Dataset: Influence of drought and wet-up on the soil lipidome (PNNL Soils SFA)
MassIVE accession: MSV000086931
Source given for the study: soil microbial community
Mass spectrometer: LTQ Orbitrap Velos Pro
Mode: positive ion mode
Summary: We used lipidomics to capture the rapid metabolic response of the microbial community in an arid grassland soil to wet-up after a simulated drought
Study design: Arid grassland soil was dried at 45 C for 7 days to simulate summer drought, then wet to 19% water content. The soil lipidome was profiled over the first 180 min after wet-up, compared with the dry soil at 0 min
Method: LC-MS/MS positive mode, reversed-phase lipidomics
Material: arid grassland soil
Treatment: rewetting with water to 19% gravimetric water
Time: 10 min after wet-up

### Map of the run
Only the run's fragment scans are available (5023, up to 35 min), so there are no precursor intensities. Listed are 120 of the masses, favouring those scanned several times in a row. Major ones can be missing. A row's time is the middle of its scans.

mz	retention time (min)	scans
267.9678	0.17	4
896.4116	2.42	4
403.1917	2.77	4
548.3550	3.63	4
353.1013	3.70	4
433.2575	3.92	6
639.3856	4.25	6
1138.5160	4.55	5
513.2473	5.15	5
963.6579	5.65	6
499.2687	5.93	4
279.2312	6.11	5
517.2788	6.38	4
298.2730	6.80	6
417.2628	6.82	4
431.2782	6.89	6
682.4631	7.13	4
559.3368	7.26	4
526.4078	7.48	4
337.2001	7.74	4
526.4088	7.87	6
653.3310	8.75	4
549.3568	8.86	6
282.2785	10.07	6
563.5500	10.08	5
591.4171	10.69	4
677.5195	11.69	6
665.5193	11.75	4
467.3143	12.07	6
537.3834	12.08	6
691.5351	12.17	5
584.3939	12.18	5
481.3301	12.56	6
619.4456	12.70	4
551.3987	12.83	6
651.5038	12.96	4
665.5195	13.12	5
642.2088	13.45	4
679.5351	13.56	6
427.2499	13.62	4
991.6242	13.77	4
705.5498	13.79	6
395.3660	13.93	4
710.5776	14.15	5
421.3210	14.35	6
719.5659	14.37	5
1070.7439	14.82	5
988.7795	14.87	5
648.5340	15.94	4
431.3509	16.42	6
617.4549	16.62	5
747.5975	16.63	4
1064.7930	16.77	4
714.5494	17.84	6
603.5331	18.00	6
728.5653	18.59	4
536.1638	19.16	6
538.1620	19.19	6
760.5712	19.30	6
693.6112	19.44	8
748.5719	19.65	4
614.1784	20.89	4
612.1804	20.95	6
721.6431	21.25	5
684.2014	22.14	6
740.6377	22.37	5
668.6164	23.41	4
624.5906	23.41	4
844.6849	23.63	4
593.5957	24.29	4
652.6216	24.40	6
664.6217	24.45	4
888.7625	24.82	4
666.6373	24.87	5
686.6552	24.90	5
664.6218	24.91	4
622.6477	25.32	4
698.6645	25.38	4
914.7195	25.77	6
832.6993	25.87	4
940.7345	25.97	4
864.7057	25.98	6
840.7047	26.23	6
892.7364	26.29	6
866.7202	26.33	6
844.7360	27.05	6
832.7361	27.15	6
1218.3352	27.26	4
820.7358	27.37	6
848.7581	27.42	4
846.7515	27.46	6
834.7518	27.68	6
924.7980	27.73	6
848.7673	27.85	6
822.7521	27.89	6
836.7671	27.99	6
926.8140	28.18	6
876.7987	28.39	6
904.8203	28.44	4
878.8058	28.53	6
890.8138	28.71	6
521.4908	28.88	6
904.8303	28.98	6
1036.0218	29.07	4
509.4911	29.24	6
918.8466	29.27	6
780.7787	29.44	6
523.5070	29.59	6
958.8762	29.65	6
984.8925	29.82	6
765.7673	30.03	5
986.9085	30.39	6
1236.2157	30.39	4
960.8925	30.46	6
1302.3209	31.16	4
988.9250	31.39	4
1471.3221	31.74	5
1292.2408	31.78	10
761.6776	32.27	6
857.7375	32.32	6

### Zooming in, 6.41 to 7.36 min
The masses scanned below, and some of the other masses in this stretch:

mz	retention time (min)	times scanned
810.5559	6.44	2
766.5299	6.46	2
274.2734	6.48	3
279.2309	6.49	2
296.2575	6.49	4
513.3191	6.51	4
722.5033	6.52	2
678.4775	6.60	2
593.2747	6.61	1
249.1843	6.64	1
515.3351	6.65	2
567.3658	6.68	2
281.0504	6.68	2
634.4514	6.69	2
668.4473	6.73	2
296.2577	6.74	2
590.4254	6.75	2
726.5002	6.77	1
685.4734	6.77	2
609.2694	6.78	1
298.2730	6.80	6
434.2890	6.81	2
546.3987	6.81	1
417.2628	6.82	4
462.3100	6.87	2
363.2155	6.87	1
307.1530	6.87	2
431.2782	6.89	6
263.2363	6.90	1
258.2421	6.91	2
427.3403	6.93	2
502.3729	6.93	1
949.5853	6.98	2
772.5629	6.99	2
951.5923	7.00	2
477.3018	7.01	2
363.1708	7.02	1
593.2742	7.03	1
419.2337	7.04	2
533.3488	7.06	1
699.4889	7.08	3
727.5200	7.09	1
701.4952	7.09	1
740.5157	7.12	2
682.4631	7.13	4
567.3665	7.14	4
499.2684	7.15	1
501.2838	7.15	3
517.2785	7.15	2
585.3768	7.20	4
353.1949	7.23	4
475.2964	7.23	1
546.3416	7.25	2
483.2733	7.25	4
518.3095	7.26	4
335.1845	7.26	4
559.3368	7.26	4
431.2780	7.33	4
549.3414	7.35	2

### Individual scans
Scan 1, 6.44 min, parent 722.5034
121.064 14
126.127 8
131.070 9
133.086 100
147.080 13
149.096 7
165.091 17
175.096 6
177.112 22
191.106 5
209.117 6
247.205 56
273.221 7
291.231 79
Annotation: Composition C37H72NO12+; not identified further. Estimated probability 0.99. Class: Phenol ethers.
Annotated peaks: m/z 121.064 C8H9O+; m/z 131.070 C6H11O3+; m/z 133.086 C6H13O3+; m/z 147.080 C10H11O+; m/z 149.096 C10H13O+; m/z 165.091 C10H13O2+; m/z 175.096 C8H15O4+; m/z 177.112 C8H17O4+; m/z 191.106 C12H15O2+; m/z 209.117 C12H17O3+; m/z 247.205 C17H27O+; m/z 273.221 C19H29O+; m/z 291.231 C19H31O2+

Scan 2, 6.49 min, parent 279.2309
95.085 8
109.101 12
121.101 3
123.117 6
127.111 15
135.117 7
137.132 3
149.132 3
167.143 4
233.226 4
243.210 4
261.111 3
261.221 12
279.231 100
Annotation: Composition C18H31O2+; not identified further. Estimated probability 1.00. Class: Fatty Acyls.
Annotated peaks: m/z 95.085 C7H11+; m/z 109.101 C8H13+; m/z 121.101 C9H13+; m/z 123.117 C9H15+; m/z 127.111 C8H15O+; m/z 135.117 C10H15+; m/z 137.132 C10H17+; m/z 149.132 C11H17+; m/z 167.143 C11H19O+; m/z 233.226 C17H29+ loss of CH2O2; m/z 243.210 C18H27+ loss of 2 H2O; m/z 261.221 C18H29O+ loss of H2O; m/z 279.231 C18H31O2+ precursor

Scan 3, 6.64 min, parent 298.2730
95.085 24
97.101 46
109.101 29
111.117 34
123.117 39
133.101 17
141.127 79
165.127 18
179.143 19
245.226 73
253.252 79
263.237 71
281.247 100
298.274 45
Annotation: Composition C18H36NO2+; not identified further. Estimated probability 0.98.
Annotated peaks: m/z 95.085 C7H11+; m/z 97.101 C7H13+; m/z 109.101 C8H13+; m/z 111.117 C8H15+; m/z 123.117 C9H15+; m/z 133.101 C10H13+; m/z 141.127 C9H17O+; m/z 245.226 C18H29+ loss of 2 H2O + NH3; m/z 253.252 C17H33O+ loss of CH3NO; m/z 263.237 C18H31O+ loss of H2O + NH3; m/z 281.247 C18H33O2+ loss of NH3; m/z 298.274 C18H36NO2+ precursor

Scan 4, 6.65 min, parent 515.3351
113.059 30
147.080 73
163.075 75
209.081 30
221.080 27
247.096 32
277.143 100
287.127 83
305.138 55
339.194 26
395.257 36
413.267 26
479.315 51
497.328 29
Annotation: Composition C31H47O6+; not identified further. Estimated probability 1.00.
Annotated peaks: m/z 113.059 C6H9O2+; m/z 147.080 C10H11O+; m/z 163.075 C10H11O2+; m/z 209.081 C11H13O4+; m/z 221.080 C12H13O4+; m/z 247.096 C14H15O4+; m/z 277.143 C16H21O4+; m/z 287.127 C17H19O4+; m/z 305.138 C17H21O5+; m/z 339.194 C22H27O3+; m/z 395.257 C26H35O3+; m/z 413.267 C26H37O4+; m/z 479.315 C31H43O4+ loss of 2 H2O

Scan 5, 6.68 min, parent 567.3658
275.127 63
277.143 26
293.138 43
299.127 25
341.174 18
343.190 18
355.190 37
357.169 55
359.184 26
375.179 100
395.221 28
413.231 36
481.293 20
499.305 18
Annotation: Composition C35H51O6+; not identified further. Estimated probability 0.96.
Annotated peaks: m/z 275.127 C16H19O4+; m/z 277.143 C16H21O4+; m/z 293.138 C16H21O5+; m/z 299.127 C18H19O4+; m/z 341.174 C21H25O4+; m/z 343.190 C21H27O4+; m/z 355.190 C22H27O4+; m/z 357.169 C21H25O5+; m/z 359.184 C21H27O5+; m/z 375.179 C21H27O6+; m/z 395.221 C25H31O4+; m/z 413.231 C25H33O5+; m/z 481.293 C30H41O5+ loss of C5H10O; m/z 499.305 C30H43O6+ loss of C5H8

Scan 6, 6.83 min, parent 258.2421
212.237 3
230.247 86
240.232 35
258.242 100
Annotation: Ion C15H32NO2+, likely [M+H]+ of C15H31NO2; structure open. Estimated probability 0.95.
Annotated peaks: m/z 230.247 C14H32NO+ loss of CO; m/z 240.232 C15H30NO+ loss of H2O; m/z 258.242 C15H32NO2+ precursor

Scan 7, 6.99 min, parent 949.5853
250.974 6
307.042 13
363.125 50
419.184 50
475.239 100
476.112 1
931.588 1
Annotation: Best ion formula, uncertain: C56H87O8P2+. A better scan would help confirm this. Estimated probability 0.74.
Annotated peaks: m/z 363.125 C19H25O3P2+
Structure candidates for C28H43O4P [2M+H]+, most likely first: bis(2,4-ditert-butylphenyl) hydrogen phosphate, CC(C)(C)c1ccc(OP(=O)(O)Oc2ccc(C(C)(C)C)cc2C(C)(C)C)c(C(C)(C)C)c1, p=0.29; bis(2,6-ditert-butylphenyl) hydrogen phosphate, CC(C)(C)c1cccc(C(C)(C)C)c1OP(=O)(O)Oc1c(C(C)(C)C)cccc1C(C)(C)C, p=0.03; something else, p=0.68

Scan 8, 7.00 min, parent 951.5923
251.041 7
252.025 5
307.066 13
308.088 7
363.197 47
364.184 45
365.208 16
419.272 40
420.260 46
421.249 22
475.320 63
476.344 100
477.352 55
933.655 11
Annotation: Best ion formula, uncertain: C56H87O8P2+. What was isolated is the M+2 isotope of that ion. Estimated probability 0.67.

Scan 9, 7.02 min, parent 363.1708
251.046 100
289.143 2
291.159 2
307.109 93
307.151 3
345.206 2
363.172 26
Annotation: Best ion formula, uncertain: C20H28O4P+. Estimated probability 0.60. Class: Organic phosphoric acids and derivatives.
Annotated peaks: m/z 251.046 C12H12O4P+; m/z 307.109 C16H20O4P+ loss of C4H8; m/z 363.172 C20H28O4P+ precursor
Structure candidates for C20H27O4P [M+H]+, most likely first: bis(4-tert-butylphenyl) hydrogen phosphate, CC(C)(C)c1ccc(OP(=O)(O)Oc2ccc(C(C)(C)C)cc2)cc1, p=0.17; dibutyl (4-phenylphenyl) phosphate, CCCCOP(=O)(OCCCC)Oc1ccc(-c2ccccc2)cc1, p=0.06; bis(2-tert-butylphenyl) hydrogen phosphate, CC(C)(C)c1ccccc1OP(=O)(O)Oc1ccccc1C(C)(C)C, p=0.03; something else, p=0.74

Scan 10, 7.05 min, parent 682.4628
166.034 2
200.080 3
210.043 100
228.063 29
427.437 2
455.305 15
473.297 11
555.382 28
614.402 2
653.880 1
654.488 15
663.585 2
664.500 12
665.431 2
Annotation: Tentatively Enniatin A, CCC(C)C1C(=O)OC(C(C)C)C(=O)N(C)C(C(C)CC)C(=O)OC(C(C)C)C(=O)N(C)C(C(C)CC)C(=O)OC(C(C)C)C(=O)N1C or a related isomer (C36H63N3O9, [M+H]+). Estimated probability 0.70. Class: Peptidomimetics. A better scan would help confirm this.
Annotated peaks: m/z 228.063 C10H12O6+•; m/z 473.297 C24H43NO8+•

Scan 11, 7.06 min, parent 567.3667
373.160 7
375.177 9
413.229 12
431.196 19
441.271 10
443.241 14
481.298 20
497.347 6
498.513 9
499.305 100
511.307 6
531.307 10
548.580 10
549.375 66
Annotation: Ion C35H51O6+, likely [M+H]+ of C35H50O6; structure open. A better scan would help confirm this. Estimated probability 0.79.
Annotated peaks: m/z 413.229 C25H33O5+; m/z 443.241 C26H35O6+; m/z 499.305 C30H43O6+ loss of C5H8

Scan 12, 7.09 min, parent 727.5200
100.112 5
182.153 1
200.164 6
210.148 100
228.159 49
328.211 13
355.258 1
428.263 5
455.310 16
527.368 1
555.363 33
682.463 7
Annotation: Best ion formula, uncertain: C38H71N4O9+. Estimated probability 0.59.
Annotated peaks: m/z 100.112 C6H14N+; m/z 200.164 C11H22NO2+; m/z 210.148 C12H20NO2+; m/z 228.159 C12H22NO3+; m/z 328.211 C17H30NO5+; m/z 428.263 C22H38NO7+; m/z 455.310 C24H43N2O6+; m/z 555.363 C29H51N2O8+; m/z 682.463 C36H64N3O9+ loss of C2H7N

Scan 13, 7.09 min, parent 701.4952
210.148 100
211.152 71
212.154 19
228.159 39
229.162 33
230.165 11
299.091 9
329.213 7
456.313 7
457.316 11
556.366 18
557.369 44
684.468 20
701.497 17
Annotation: [M+NH4]+ of C36H63N3O9; probably Enniatin A, CCC(C)C1C(=O)OC(C(C)C)C(=O)N(C)C(C(C)CC)C(=O)OC(C(C)C)C(=O)N(C)C(C(C)CC)C(=O)OC(C(C)C)C(=O)N1C or a near isomer. Estimated probability 0.78. Class: Peptidomimetics. What was isolated is the M+2 isotope of that ion.

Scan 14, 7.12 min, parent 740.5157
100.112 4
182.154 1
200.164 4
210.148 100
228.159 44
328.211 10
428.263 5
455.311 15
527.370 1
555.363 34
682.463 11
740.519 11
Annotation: Best ion formula, uncertain: C38H70N5O9+. This ion alone may not settle the call. Estimated probability 0.72.
Annotated peaks: m/z 200.164 C11H22NO2+; m/z 210.148 C12H20NO2+; m/z 228.159 C12H22NO3+; m/z 428.263 C22H38NO7+; m/z 455.311 C24H43N2O6+; m/z 555.363 C29H51N2O8+; m/z 682.463 C36H64N3O9+ loss of C2H6N2; m/z 740.519 C38H70N5O9+ precursor

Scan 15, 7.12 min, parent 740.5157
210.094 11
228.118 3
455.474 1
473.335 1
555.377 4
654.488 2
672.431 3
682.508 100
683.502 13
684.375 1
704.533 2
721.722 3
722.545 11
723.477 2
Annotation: Composition C38H70N5O9+; not identified further. This ion alone may not settle the call. Estimated probability 0.90.
Annotated peaks: m/z 682.508 C36H68N5O7+ loss of C2H2O2

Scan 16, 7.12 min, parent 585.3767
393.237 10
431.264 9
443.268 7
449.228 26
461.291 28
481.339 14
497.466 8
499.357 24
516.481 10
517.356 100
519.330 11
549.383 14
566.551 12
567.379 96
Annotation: Composition C35H53O7+; not identified further. A better scan would help confirm this.

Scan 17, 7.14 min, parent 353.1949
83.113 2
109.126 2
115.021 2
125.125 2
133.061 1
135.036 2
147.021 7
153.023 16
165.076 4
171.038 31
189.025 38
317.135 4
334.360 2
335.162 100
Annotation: Composition C19H29O6+; not identified further. A better scan would help confirm this. Much of the strong signal is not assigned to this ion.

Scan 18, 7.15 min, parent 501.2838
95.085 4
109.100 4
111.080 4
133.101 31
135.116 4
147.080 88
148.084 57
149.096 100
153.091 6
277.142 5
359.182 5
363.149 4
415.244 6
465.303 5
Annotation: Ion C29H41O7+, likely [M+H]+ of C29H40O7; structure open. Estimated probability 0.74.
Annotated peaks: m/z 95.085 C7H11+; m/z 133.101 C10H13+; m/z 135.116 C10H15+; m/z 147.080 C10H11O+; m/z 149.096 C10H13O+; m/z 153.091 C9H13O2+; m/z 277.142 C16H21O4+

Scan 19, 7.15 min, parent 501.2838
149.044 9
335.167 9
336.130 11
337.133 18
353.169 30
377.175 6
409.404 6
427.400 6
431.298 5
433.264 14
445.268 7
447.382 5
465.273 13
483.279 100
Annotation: Best ion formula, uncertain: C29H41O7+. A better scan would help confirm this.

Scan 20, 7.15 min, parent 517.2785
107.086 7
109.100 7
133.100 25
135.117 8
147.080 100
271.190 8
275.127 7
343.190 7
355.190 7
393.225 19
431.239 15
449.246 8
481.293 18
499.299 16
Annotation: Fragments with one fitting formula: 135.117 C10H15+, 133.100 C10H13+, 107.086 C8H11+.

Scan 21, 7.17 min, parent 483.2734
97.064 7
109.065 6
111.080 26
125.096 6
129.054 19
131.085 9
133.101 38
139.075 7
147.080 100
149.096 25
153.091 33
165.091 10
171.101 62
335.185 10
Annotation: Best ion formula, uncertain: C29H39O6+. Estimated probability 0.56.
Annotated peaks: m/z 97.064 C6H9O+; m/z 109.065 C7H9O+; m/z 111.080 C7H11O+; m/z 125.096 C8H13O+; m/z 129.054 C6H9O3+; m/z 131.085 C10H11+; m/z 133.101 C10H13+; m/z 139.075 C8H11O2+; m/z 147.080 C10H11O+; m/z 149.096 C10H13O+; m/z 153.091 C9H13O2+; m/z 165.091 C10H13O2+; m/z 171.101 C9H15O3+; m/z 335.185 C19H27O5+
Structure candidates for C29H38O6 [M+H]+, most likely first: C=CCC1OC(c2ccc(CCC)cc2)OC2C(C(O)CO)OC(c3ccc(CCC)cc3)OC12, p=0.11; something else, p=0.89

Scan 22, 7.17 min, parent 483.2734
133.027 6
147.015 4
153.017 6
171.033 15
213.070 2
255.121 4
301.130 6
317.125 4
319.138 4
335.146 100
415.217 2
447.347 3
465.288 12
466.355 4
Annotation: Best ion formula, uncertain: C29H39O6+. This ion alone may not settle the call. Estimated probability 0.70.
Annotated peaks: m/z 153.017 C7H5O4+; m/z 255.121 C13H19O5+; m/z 335.146 C18H23O6+

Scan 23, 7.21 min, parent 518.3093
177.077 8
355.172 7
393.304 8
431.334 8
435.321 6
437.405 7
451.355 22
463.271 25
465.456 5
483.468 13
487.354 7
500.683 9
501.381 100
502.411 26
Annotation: Best ion formula, uncertain: C29H44NO7+. This ion alone may not settle the call. Much of the strong signal is not assigned to this ion.

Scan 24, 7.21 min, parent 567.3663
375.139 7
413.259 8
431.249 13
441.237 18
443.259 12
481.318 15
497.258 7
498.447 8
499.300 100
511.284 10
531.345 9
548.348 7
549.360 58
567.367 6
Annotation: Composition C35H51O6+; not identified further. A better scan would help confirm this. Much of the strong signal is not assigned to this ion.

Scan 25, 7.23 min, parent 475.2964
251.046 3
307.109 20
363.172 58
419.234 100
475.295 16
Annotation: Ion C28H44O4P+, likely [M+H]+ of C28H43O4P; structure open. Estimated probability 0.89.
Annotated peaks: m/z 307.109 C16H20O4P+; m/z 363.172 C20H28O4P+; m/z 419.234 C24H36O4P+ loss of C4H8; m/z 475.295 C28H44O4P+ precursor
Structure candidates for C28H43O4P [M+H]+, most likely first: bis(2,4-ditert-butylphenyl) hydrogen phosphate, CC(C)(C)c1ccc(OP(=O)(O)Oc2ccc(C(C)(C)C)cc2C(C)(C)C)c(C(C)(C)C)c1, p=0.42; bis(3,5-ditert-butyl-4-hydroxyphenyl)phosphinic acid, CC(C)(C)c1cc(P(=O)(O)c2cc(C(C)(C)C)c(O)c(C(C)(C)C)c2)cc(C(C)(C)C)c1O, p=0.05; CC(C)(C)c1cc(-c2cc(C(C)(C)C)cc(C(C)(C)C)c2OP(O)O)c(O)c(C(C)(C)C)c1, p=0.04; bis(3,5-ditert-butylphenyl) hydrogen phosphate, CC(C)(C)c1cc(OP(=O)(O)Oc2cc(C(C)(C)C)cc(C(C)(C)C)c2)cc(C(C)(C)C)c1, p=0.03; CC(C)(C)c1cc(OPOc2cc(C(C)(C)C)c(O)c(C(C)(C)C)c2)cc(C(C)(C)C)c1O (in silico), p=0.03; something else, p=0.43

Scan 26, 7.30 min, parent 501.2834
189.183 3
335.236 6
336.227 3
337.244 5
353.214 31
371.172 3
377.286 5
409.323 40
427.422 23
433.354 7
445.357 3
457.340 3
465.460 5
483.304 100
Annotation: Best ion formula, uncertain: C29H41O7+. A better scan would help confirm this. Much of the strong signal is not assigned to this ion.

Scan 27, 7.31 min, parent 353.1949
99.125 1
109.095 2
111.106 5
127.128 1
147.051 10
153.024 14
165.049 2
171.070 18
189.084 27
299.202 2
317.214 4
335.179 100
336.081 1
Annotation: Composition C19H29O6+; not identified further. A better scan would help confirm this.

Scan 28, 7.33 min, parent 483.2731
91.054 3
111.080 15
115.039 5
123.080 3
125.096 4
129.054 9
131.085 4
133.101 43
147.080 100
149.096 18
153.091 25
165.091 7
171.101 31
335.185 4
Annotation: Best ion formula, uncertain: C29H39O6+. Estimated probability 0.56.
Annotated peaks: m/z 111.080 C7H11O+; m/z 115.039 C5H7O3+; m/z 129.054 C6H9O3+; m/z 131.085 C10H11+; m/z 133.101 C10H13+; m/z 147.080 C10H11O+; m/z 149.096 C10H13O+; m/z 153.091 C9H13O2+; m/z 165.091 C10H13O2+; m/z 171.101 C9H15O3+; m/z 335.185 C19H27O5+
Structure candidates for C29H38O6 [M+H]+, most likely first: C=CCC1OC(c2ccc(CCC)cc2)OC2C(C(O)CO)OC(c3ccc(CCC)cc3)OC12, p=0.11; something else, p=0.89

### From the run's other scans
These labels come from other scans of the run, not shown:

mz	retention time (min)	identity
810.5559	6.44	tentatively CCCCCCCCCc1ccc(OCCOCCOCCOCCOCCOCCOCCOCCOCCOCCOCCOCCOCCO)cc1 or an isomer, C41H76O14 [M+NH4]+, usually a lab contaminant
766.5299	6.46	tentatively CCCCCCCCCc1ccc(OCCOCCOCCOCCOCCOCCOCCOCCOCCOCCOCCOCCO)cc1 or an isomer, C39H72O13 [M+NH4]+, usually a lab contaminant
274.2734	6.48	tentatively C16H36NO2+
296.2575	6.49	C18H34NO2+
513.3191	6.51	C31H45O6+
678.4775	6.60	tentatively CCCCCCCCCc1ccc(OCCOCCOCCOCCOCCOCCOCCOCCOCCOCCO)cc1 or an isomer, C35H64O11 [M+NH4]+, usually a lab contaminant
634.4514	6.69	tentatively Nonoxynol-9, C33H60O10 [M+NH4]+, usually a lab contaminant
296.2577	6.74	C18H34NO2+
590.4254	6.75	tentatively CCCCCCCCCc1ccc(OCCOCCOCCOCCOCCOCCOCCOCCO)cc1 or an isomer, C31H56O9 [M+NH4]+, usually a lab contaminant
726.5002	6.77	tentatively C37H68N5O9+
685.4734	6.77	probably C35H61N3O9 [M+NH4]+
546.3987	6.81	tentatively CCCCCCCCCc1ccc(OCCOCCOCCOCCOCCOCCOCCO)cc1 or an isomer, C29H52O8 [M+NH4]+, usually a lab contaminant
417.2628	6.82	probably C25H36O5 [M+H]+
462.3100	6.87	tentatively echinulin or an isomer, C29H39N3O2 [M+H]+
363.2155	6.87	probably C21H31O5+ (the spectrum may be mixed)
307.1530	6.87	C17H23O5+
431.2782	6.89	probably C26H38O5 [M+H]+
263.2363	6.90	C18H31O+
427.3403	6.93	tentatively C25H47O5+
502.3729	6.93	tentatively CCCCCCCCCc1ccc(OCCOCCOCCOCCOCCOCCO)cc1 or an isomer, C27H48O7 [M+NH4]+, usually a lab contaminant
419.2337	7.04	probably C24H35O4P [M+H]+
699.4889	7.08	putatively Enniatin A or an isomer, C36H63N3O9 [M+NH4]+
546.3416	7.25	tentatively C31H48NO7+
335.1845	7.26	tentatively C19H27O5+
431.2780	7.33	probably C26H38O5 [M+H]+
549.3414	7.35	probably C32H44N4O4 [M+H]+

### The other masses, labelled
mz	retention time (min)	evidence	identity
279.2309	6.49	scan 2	C18H31O2+
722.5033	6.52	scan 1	C37H72NO12+, in a PEG-type series, so probably a contaminant
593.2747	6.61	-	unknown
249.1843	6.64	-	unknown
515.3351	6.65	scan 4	C31H47O6+
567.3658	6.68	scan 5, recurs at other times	C35H51O6+ (perhaps background, or a peak's tail)
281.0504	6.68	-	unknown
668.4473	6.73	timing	probably [M+H]+ of the molecule that gives 685.4734 (C35H61N3O9)
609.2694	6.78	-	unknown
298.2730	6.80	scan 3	C18H36NO2+
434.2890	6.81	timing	probably [M+NH4]+ of the molecule that gives 417.2628 (C25H36O5)
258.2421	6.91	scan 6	probably C15H31NO2 [M+H]+
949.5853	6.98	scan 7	tentatively C56H87O8P2+
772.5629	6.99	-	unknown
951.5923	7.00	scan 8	perhaps an isotope peak of C56H87O8P2+
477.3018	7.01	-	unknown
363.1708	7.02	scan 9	tentatively C20H28O4P+
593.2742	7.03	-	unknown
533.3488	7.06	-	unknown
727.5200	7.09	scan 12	tentatively C38H71N4O9+
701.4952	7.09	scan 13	perhaps an isotope peak of C36H67N4O9+
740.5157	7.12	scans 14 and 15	tentatively C38H70N5O9+
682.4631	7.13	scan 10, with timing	probably [M+H]+ of the molecule that gives 699.4889 (putatively Enniatin A or an isomer)
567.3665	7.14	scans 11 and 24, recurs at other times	probably C35H50O6 [M+H]+ (perhaps background, or a peak's tail)
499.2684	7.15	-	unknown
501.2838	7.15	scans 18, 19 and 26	probably C29H40O7 [M+H]+
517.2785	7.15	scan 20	unknown
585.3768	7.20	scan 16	probably C35H53O7+
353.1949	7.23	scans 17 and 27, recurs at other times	probably C19H29O6+ (the spectrum may be mixed) (perhaps background, or a peak's tail)
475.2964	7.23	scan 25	probably C28H43O4P [M+H]+
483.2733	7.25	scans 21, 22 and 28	tentatively C29H39O6+
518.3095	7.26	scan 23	tentatively C29H44NO7+ (the spectrum may be mixed)
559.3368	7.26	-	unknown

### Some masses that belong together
- At 6.77 min, 2 masses probably come from one molecule, C35H61N3O9: 685.4734 [M+NH4]+ and 668.4473 [M+H]+.
- At 6.82 min, 2 masses probably come from one molecule, C25H36O5: 417.2628 [M+H]+ and 434.2890 [M+NH4]+.
- At 7.08 min, 2 masses probably come from one molecule, putatively Enniatin A or an isomer (C36H63N3O9): 699.4889 [M+NH4]+ and 682.4631 [M+H]+.